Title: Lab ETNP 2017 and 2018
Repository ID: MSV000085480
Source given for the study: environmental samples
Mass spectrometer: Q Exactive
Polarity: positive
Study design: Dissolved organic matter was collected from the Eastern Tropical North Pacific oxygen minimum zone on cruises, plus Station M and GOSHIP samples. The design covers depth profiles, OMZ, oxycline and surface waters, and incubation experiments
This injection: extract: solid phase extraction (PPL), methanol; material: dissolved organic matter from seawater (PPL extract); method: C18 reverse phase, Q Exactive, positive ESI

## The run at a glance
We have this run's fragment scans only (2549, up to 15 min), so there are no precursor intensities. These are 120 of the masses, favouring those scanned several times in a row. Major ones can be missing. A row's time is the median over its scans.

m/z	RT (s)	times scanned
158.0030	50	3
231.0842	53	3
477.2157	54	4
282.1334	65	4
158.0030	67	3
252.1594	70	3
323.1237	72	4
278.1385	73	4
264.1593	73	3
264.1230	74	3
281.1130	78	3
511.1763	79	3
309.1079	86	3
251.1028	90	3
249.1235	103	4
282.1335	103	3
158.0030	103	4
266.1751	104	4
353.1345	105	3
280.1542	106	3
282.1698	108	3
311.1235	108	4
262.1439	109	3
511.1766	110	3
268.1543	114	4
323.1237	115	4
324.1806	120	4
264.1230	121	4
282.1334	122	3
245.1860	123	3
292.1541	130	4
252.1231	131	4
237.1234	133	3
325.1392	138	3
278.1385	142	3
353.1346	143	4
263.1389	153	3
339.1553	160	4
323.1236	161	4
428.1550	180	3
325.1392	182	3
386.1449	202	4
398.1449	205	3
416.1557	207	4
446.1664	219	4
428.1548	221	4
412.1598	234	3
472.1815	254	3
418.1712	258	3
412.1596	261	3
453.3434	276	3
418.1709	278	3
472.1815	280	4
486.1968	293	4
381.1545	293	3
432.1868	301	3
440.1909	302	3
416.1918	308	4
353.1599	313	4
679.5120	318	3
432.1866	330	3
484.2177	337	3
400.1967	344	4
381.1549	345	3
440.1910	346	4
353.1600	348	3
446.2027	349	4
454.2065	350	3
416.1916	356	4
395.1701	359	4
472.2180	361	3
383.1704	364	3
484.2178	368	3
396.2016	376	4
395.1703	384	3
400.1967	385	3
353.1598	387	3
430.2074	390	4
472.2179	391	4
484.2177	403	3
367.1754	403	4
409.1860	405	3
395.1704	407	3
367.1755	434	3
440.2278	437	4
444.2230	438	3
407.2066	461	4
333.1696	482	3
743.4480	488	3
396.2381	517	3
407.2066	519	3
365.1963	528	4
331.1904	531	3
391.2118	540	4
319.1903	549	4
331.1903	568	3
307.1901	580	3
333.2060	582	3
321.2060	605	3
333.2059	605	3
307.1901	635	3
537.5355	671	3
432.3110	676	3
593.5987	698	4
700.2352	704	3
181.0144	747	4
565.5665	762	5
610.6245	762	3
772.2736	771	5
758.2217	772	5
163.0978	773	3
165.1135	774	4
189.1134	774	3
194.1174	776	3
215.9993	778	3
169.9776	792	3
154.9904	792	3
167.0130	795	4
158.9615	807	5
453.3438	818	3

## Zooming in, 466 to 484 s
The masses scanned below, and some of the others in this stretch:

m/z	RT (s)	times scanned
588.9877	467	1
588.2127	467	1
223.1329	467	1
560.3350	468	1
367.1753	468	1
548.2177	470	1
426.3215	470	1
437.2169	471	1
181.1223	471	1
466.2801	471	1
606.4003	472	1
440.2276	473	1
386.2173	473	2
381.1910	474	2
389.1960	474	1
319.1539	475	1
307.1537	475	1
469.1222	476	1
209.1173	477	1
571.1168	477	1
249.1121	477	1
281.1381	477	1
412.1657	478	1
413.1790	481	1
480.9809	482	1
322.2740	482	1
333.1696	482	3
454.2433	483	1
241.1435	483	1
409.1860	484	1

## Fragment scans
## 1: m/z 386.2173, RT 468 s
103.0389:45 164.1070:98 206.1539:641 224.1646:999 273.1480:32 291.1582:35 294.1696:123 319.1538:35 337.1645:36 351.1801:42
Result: Composition C19H32NO7+; not identified further. Estimated probability 1.00.
Annotated peaks: 103.0389 C4H7O3+; 164.1070 C10H14NO+; 206.1539 C13H20NO+; 224.1646 C13H22NO2+; 294.1696 C16H24NO4+; 351.1801 C19H27O6+

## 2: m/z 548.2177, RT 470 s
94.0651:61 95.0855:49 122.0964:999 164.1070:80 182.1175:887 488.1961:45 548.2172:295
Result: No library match. Formula candidates: C20H38NO16+ 0.63; C24H40NO9P2+ 0.26; C33H30N3O5+ 0.08. Under C20H38NO16+: assigned product ions: 488.1961 C18H34NO14+, 182.1175 C10H16NO2+, 164.1070 C10H14NO+, 122.0964 C8H12N+, 95.0855 C7H11+, 94.0651 C6H8N+.

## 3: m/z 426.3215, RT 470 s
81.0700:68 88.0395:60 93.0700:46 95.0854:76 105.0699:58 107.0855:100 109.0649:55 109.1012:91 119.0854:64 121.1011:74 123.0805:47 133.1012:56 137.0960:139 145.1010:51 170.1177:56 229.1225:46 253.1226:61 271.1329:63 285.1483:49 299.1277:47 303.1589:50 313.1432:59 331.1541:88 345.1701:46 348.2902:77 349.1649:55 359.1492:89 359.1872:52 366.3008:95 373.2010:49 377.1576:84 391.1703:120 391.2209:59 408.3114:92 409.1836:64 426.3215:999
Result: Composition C24H44NO5+; not identified further. Estimated probability 1.00.
Annotated peaks: 81.0700 C6H9+; 88.0395 C3H6NO2+; 93.0700 C7H9+; 95.0854 C7H11+; 105.0699 C8H9+; 107.0855 C8H11+; 109.0649 C7H9O+; 109.1012 C8H13+; 119.0854 C9H11+; 121.1011 C9H13+; 123.0805 C8H11O+; 137.0960 C9H13O+; 145.1010 C11H13+; 170.1177 C9H16NO2+; 229.1225 C15H17O2+; 348.2902 C22H38NO2+; 366.3008 C22H40NO3+; 408.3114 C24H42NO4+; 426.3215 C24H44NO5+ precursor

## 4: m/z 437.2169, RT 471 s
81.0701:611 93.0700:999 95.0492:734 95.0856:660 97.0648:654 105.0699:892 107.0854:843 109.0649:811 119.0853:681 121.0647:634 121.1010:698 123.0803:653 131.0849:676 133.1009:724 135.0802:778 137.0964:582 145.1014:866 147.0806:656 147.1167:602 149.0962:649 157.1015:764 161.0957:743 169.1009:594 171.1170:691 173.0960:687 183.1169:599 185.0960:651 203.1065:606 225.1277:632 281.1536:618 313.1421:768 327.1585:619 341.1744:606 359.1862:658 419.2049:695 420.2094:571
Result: Likely formula C23H32O8 ([M+H]+, ion C23H33O8+). Estimated probability 0.83.
Annotated peaks: 81.0701 C6H9+; 93.0700 C7H9+; 95.0492 C6H7O+; 95.0856 C7H11+; 97.0648 C6H9O+; 105.0699 C8H9+; 107.0854 C8H11+; 109.0649 C7H9O+; 119.0853 C9H11+; 121.0647 C8H9O+; 121.1010 C9H13+; 123.0803 C8H11O+; 131.0849 C10H11+; 135.0802 C9H11O+; 137.0964 C9H13O+; 145.1014 C11H13+; 147.0806 C10H11O+; 147.1167 C11H15+; 149.0962 C10H13O+; 157.1015 C12H13+; 161.0957 C11H13O+; 169.1009 C13H13+; 171.1170 C13H15+; 173.0960 C12H13O+; 183.1169 C14H15+; 185.0960 C13H13O+; 203.1065 C13H15O2+; 225.1277 C16H17O+; 327.1585 C20H23O4+; 341.1744 C21H25O4+; 359.1862 C21H27O5+; 419.2049 C23H31O7+

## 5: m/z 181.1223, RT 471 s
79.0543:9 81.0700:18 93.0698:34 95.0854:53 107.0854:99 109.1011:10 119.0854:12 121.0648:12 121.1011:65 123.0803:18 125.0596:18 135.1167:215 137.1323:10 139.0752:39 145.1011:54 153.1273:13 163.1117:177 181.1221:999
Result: Putatively Dihydroactinidiolide (C11H16O2, [M+H]+): CC1(C)CCCC2(C)OC(=O)C=C12.
Annotated peaks: 81.0700 C6H9+; 93.0698 C7H9+; 95.0854 C7H11+; 107.0854 C8H11+; 109.1011 C8H13+; 119.0854 C9H11+; 121.1011 C9H13+; 123.0803 C8H11O+; 125.0596 C7H9O2+; 135.1167 C10H15+; 137.1323 C10H17+; 139.0752 C8H11O2+; 145.1011 C11H13+; 153.1273 C10H17O+; 163.1117 C11H15O+; 181.1221 C11H17O2+ precursor

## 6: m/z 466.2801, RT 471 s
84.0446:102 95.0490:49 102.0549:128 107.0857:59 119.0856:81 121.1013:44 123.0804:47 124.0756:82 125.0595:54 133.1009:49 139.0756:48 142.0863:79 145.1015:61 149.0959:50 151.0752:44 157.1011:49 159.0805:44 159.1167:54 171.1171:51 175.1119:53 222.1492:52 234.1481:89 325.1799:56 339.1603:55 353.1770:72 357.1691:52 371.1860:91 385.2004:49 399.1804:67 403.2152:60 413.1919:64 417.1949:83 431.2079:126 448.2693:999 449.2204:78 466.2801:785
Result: Composition C25H40NO7+; not identified further. Estimated probability 1.00.
Annotated peaks: 84.0446 C4H6NO+; 95.0490 C6H7O+; 102.0549 C4H8NO2+; 107.0857 C8H11+; 119.0856 C9H11+; 121.1013 C9H13+; 123.0804 C8H11O+; 124.0756 C7H10NO+; 125.0595 C7H9O2+; 139.0756 C8H11O2+; 142.0863 C7H12NO2+; 145.1015 C11H13+; 149.0959 C10H13O+; 151.0752 C9H11O2+; 157.1011 C12H13+; 159.0805 C11H11O+; 159.1167 C12H15+; 171.1171 C13H15+; 175.1119 C12H15O+; 222.1492 C13H20NO2+; 234.1481 C14H20NO2+; 371.1860 C22H27O5+; 385.2004 C23H29O5+; 448.2693 C25H38NO6+; 466.2801 C25H40NO7+ precursor

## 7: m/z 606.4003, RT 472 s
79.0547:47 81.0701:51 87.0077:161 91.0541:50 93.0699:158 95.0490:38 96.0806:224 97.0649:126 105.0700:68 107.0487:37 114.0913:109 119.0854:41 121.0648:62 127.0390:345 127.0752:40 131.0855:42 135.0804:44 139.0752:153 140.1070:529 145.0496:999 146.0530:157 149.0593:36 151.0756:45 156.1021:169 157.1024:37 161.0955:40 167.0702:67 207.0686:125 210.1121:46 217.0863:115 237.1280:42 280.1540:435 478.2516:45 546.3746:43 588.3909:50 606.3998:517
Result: Best ion formula, uncertain: C34H56NO8+. Estimated probability 0.57.
Annotated peaks: 79.0547 C6H7+; 81.0701 C6H9+; 87.0077 C3H3O3+; 91.0541 C7H7+; 93.0699 C7H9+; 96.0806 C6H10N+; 97.0649 C6H9O+; 105.0700 C8H9+; 114.0913 C6H12NO+; 119.0854 C9H11+; 121.0648 C8H9O+; 127.0390 C6H7O3+; 127.0752 C7H11O2+; 131.0855 C10H11+; 135.0804 C9H11O+; 139.0752 C8H11O2+; 140.1070 C8H14NO+; 145.0496 C6H9O4+; 151.0756 C9H11O2+; 156.1021 C8H14NO2+; 161.0955 C11H13O+; 167.0702 C9H11O3+; 207.0686 C14H9NO+•; 210.1121 C11H16NO3+; 217.0863 C13H13O3+; 237.1280 C17H17O+; 280.1540 C15H22NO4+; 588.3909 C34H54NO7+; 606.3998 C34H56NO8+ precursor

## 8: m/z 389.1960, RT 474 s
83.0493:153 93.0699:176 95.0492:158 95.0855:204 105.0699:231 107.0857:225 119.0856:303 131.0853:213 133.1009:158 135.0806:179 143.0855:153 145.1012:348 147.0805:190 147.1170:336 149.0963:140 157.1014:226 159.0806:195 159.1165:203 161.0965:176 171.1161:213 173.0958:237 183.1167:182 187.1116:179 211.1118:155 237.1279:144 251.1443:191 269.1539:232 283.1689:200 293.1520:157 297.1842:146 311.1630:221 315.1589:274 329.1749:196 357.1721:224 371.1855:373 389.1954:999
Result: Composition C22H29O6+; not identified further. Estimated probability 1.00.
Annotated peaks: 83.0493 C5H7O+; 93.0699 C7H9+; 95.0492 C6H7O+; 95.0855 C7H11+; 105.0699 C8H9+; 107.0857 C8H11+; 119.0856 C9H11+; 131.0853 C10H11+; 135.0806 C9H11O+; 143.0855 C11H11+; 145.1012 C11H13+; 147.0805 C10H11O+; 147.1170 C11H15+; 149.0963 C10H13O+; 157.1014 C12H13+; 159.0806 C11H11O+; 159.1165 C12H15+; 161.0965 C11H13O+; 171.1161 C13H15+; 173.0958 C12H13O+; 183.1167 C14H15+; 187.1116 C13H15O+; 211.1118 C15H15O+; 237.1279 C17H17O+; 269.1539 C18H21O2+; 283.1689 C19H23O2+; 297.1842 C20H25O2+; 311.1630 C20H23O3+; 315.1589 C19H23O4+; 329.1749 C20H25O4+; 371.1855 C22H27O5+; 389.1954 C22H29O6+ precursor

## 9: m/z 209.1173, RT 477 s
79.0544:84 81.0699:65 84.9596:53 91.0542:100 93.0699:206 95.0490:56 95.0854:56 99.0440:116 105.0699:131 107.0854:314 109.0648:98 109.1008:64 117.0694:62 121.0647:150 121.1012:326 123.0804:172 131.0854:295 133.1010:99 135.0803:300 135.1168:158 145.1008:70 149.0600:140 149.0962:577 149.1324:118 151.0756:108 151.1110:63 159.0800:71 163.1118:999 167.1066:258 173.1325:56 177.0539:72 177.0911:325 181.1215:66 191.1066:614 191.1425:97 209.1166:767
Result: Level 3: related to the [M+H]+ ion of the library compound, CC(C(=O)O)=C1CCC2(C)CCC(=O)C(C)C2C1=O, with -C3H4O (-56.0262 Da). So [M+H]+ of C12H16O3. Treat the relationship as a lead only.
Annotated peaks: 79.0544 C6H7+; 81.0699 C6H9+; 91.0542 C7H7+; 93.0699 C7H9+; 95.0490 C6H7O+; 95.0854 C7H11+; 105.0699 C8H9+; 107.0854 C8H11+; 109.0648 C7H9O+; 117.0694 C9H9+; 121.0647 C8H9O+; 121.1012 C9H13+; 123.0804 C8H11O+; 131.0854 C10H11+; 135.0803 C9H11O+; 135.1168 C10H15+; 145.1008 C11H13+; 149.0962 C10H13O+; 151.0756 C9H11O2+; 159.0800 C11H11O+; 163.1118 C11H15O+; 177.0911 C11H13O2+; 181.1215 C11H17O2+; 191.1066 C12H15O2+; 209.1166 C12H17O3+ precursor

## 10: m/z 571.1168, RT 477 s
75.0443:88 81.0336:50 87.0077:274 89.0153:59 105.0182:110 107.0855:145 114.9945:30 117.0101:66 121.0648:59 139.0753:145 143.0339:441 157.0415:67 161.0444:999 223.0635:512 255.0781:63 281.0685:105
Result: Reads as siloxane background ion. A better scan would help confirm this. Estimated probability 0.93.

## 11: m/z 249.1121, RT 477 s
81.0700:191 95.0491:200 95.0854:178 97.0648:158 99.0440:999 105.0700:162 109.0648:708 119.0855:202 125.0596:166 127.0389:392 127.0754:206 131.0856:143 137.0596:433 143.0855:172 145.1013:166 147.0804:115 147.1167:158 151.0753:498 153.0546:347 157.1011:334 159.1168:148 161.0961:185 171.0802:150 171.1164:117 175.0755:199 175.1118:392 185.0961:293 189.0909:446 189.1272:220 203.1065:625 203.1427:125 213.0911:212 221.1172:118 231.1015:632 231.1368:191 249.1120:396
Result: Composition C14H17O4+; not identified further. Estimated probability 1.00.
Annotated peaks: 81.0700 C6H9+; 95.0491 C6H7O+; 95.0854 C7H11+; 97.0648 C6H9O+; 99.0440 C5H7O2+; 105.0700 C8H9+; 109.0648 C7H9O+; 119.0855 C9H11+; 125.0596 C7H9O2+; 127.0389 C6H7O3+; 127.0754 C7H11O2+; 131.0856 C10H11+; 137.0596 C8H9O2+; 143.0855 C11H11+; 145.1013 C11H13+; 147.0804 C10H11O+; 147.1167 C11H15+; 151.0753 C9H11O2+; 153.0546 C8H9O3+; 157.1011 C12H13+; 159.1168 C12H15+; 161.0961 C11H13O+; 171.0802 C12H11O+; 171.1164 C13H15+; 175.0755 C11H11O2+; 175.1118 C12H15O+; 185.0961 C13H13O+; 189.0909 C12H13O2+; 203.1065 C13H15O2+; 213.0911 C14H13O2+; 221.1172 C13H17O3+; 231.1015 C14H15O3+; 249.1120 C14H17O4+ precursor

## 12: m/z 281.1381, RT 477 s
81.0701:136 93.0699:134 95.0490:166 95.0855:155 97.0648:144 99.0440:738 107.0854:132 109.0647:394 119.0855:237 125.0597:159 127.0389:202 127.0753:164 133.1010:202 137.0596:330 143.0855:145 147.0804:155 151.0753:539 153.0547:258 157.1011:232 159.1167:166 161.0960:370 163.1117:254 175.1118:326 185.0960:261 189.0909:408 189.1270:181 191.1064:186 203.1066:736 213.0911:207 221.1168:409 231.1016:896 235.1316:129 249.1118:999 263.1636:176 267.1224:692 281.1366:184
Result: Likely formula C15H20O5 ([M+H]+, ion C15H21O5+). Estimated probability 0.89.
Annotated peaks: 81.0701 C6H9+; 93.0699 C7H9+; 95.0490 C6H7O+; 95.0855 C7H11+; 97.0648 C6H9O+; 99.0440 C5H7O2+; 107.0854 C8H11+; 109.0647 C7H9O+; 119.0855 C9H11+; 125.0597 C7H9O2+; 127.0389 C6H7O3+; 127.0753 C7H11O2+; 137.0596 C8H9O2+; 143.0855 C11H11+; 147.0804 C10H11O+; 151.0753 C9H11O2+; 153.0547 C8H9O3+; 157.1011 C12H13+; 159.1167 C12H15+; 161.0960 C11H13O+; 163.1117 C11H15O+; 175.1118 C12H15O+; 185.0960 C13H13O+; 189.0909 C12H13O2+; 189.1270 C13H17O+; 191.1064 C12H15O2+; 203.1066 C13H15O2+; 213.0911 C14H13O2+; 221.1168 C13H17O3+; 231.1016 C14H15O3+; 249.1118 C14H17O4+; 267.1224 C14H19O5+; 281.1366 C15H21O5+ precursor

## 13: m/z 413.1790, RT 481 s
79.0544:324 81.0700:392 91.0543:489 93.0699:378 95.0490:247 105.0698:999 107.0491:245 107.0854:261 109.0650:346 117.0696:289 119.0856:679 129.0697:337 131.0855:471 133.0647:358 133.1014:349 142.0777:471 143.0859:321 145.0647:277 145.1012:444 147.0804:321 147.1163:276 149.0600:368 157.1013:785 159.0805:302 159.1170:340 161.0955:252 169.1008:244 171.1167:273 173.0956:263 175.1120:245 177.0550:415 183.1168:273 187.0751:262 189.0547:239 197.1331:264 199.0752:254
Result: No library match. Formula candidates: C20H29O9+ 0.27. Small ions: 171.1167 C13H15+, 169.1008 C13H13+, 159.1170 C12H15+, 157.1013 C12H13+, 147.1163 C11H15+, 145.1012 C11H13+, 143.0859 C11H11+, 131.0855 C10H11+, 129.0697 C10H9+, 119.0856 C9H11+, 117.0696 C9H9+, 109.0650 C7H9O+, 107.0854 C8H11+, 107.0491 C7H7O+, 105.0698 C8H9+, 95.0490 C6H7O+, 93.0699 C7H9+, 91.0543 C7H7+, 81.0700 C6H9+, 79.0544 C6H7+. Often a marker: 91.0543 (benzyl or tropylium); isomers are possible.

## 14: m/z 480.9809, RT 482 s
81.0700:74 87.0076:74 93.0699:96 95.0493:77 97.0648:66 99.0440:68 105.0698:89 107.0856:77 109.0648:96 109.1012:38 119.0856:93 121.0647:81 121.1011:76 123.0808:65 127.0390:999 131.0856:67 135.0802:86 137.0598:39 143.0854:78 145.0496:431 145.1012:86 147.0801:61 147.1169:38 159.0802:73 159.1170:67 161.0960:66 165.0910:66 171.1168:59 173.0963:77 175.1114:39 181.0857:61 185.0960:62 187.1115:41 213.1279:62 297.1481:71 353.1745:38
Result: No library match. No formula scored well. Small ions: 171.1168 C13H15+, 159.1170 C12H15+, 145.1012 C11H13+, 145.0496 C6H9O4+, 143.0854 C11H11+, 135.0802 C9H11O+, 131.0856 C10H11+, 127.0390 C6H7O3+, 123.0808 C8H11O+, 121.1011 C9H13+, 121.0647 C8H9O+, 119.0856 C9H11+, 109.0648 C7H9O+, 107.0856 C8H11+, 105.0698 C8H9+, 99.0440 C5H7O2+, 97.0648 C6H9O+, 95.0493 C6H7O+, 93.0699 C7H9+, 87.0076 C3H3O3+, 81.0700 C6H9+.

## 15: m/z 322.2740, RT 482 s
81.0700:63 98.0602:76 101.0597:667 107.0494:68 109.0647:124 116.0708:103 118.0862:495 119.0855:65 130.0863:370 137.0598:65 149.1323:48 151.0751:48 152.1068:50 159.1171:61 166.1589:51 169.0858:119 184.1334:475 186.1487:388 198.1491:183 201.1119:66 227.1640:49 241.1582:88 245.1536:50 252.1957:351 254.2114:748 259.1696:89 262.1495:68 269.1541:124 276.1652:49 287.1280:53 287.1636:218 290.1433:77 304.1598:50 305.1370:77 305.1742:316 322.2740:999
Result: Likely formula C20H35NO2 ([M+H]+, ion C20H36NO2+). Estimated probability 0.79.
Annotated peaks: 81.0700 C6H9+; 98.0602 C5H8NO+; 101.0597 C5H9O2+; 107.0494 C7H7O+; 109.0647 C7H9O+; 116.0708 C5H10NO2+; 118.0862 C5H12NO2+; 119.0855 C9H11+; 130.0863 C6H12NO2+; 137.0598 C8H9O2+; 149.1323 C11H17+; 151.0751 C9H11O2+; 152.1068 C9H14NO+; 159.1171 C12H15+; 166.1589 C11H20N+; 184.1334 C10H18NO2+; 186.1487 C10H20NO2+; 198.1491 C11H20NO2+; 252.1957 C15H26NO2+; 254.2114 C15H28NO2+; 322.2740 C20H36NO2+ precursor

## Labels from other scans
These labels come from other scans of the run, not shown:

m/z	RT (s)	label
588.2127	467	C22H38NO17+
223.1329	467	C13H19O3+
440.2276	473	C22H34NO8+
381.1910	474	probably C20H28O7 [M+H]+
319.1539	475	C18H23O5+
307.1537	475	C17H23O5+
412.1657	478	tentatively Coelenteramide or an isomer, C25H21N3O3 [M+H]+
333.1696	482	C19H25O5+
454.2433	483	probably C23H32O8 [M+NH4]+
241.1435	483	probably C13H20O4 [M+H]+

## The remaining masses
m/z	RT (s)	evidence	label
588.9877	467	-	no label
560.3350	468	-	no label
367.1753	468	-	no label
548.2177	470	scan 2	no label
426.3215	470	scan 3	C24H44NO5+
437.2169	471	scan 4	probably C23H32O8 [M+H]+
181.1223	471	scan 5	putatively Dihydroactinidiolide, C11H16O2 [M+H]+
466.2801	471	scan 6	C25H40NO7+
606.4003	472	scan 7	tentatively C34H56NO8+
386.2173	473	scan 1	C19H32NO7+
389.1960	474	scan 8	C22H29O6+
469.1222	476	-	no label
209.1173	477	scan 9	probably C12H16O3 [M+H]+
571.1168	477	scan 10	probably a siloxane background ion
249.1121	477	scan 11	C14H17O4+
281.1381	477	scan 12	probably C15H20O5 [M+H]+
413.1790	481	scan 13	no label
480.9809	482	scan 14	no label
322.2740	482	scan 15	probably C20H35NO2 [M+H]+
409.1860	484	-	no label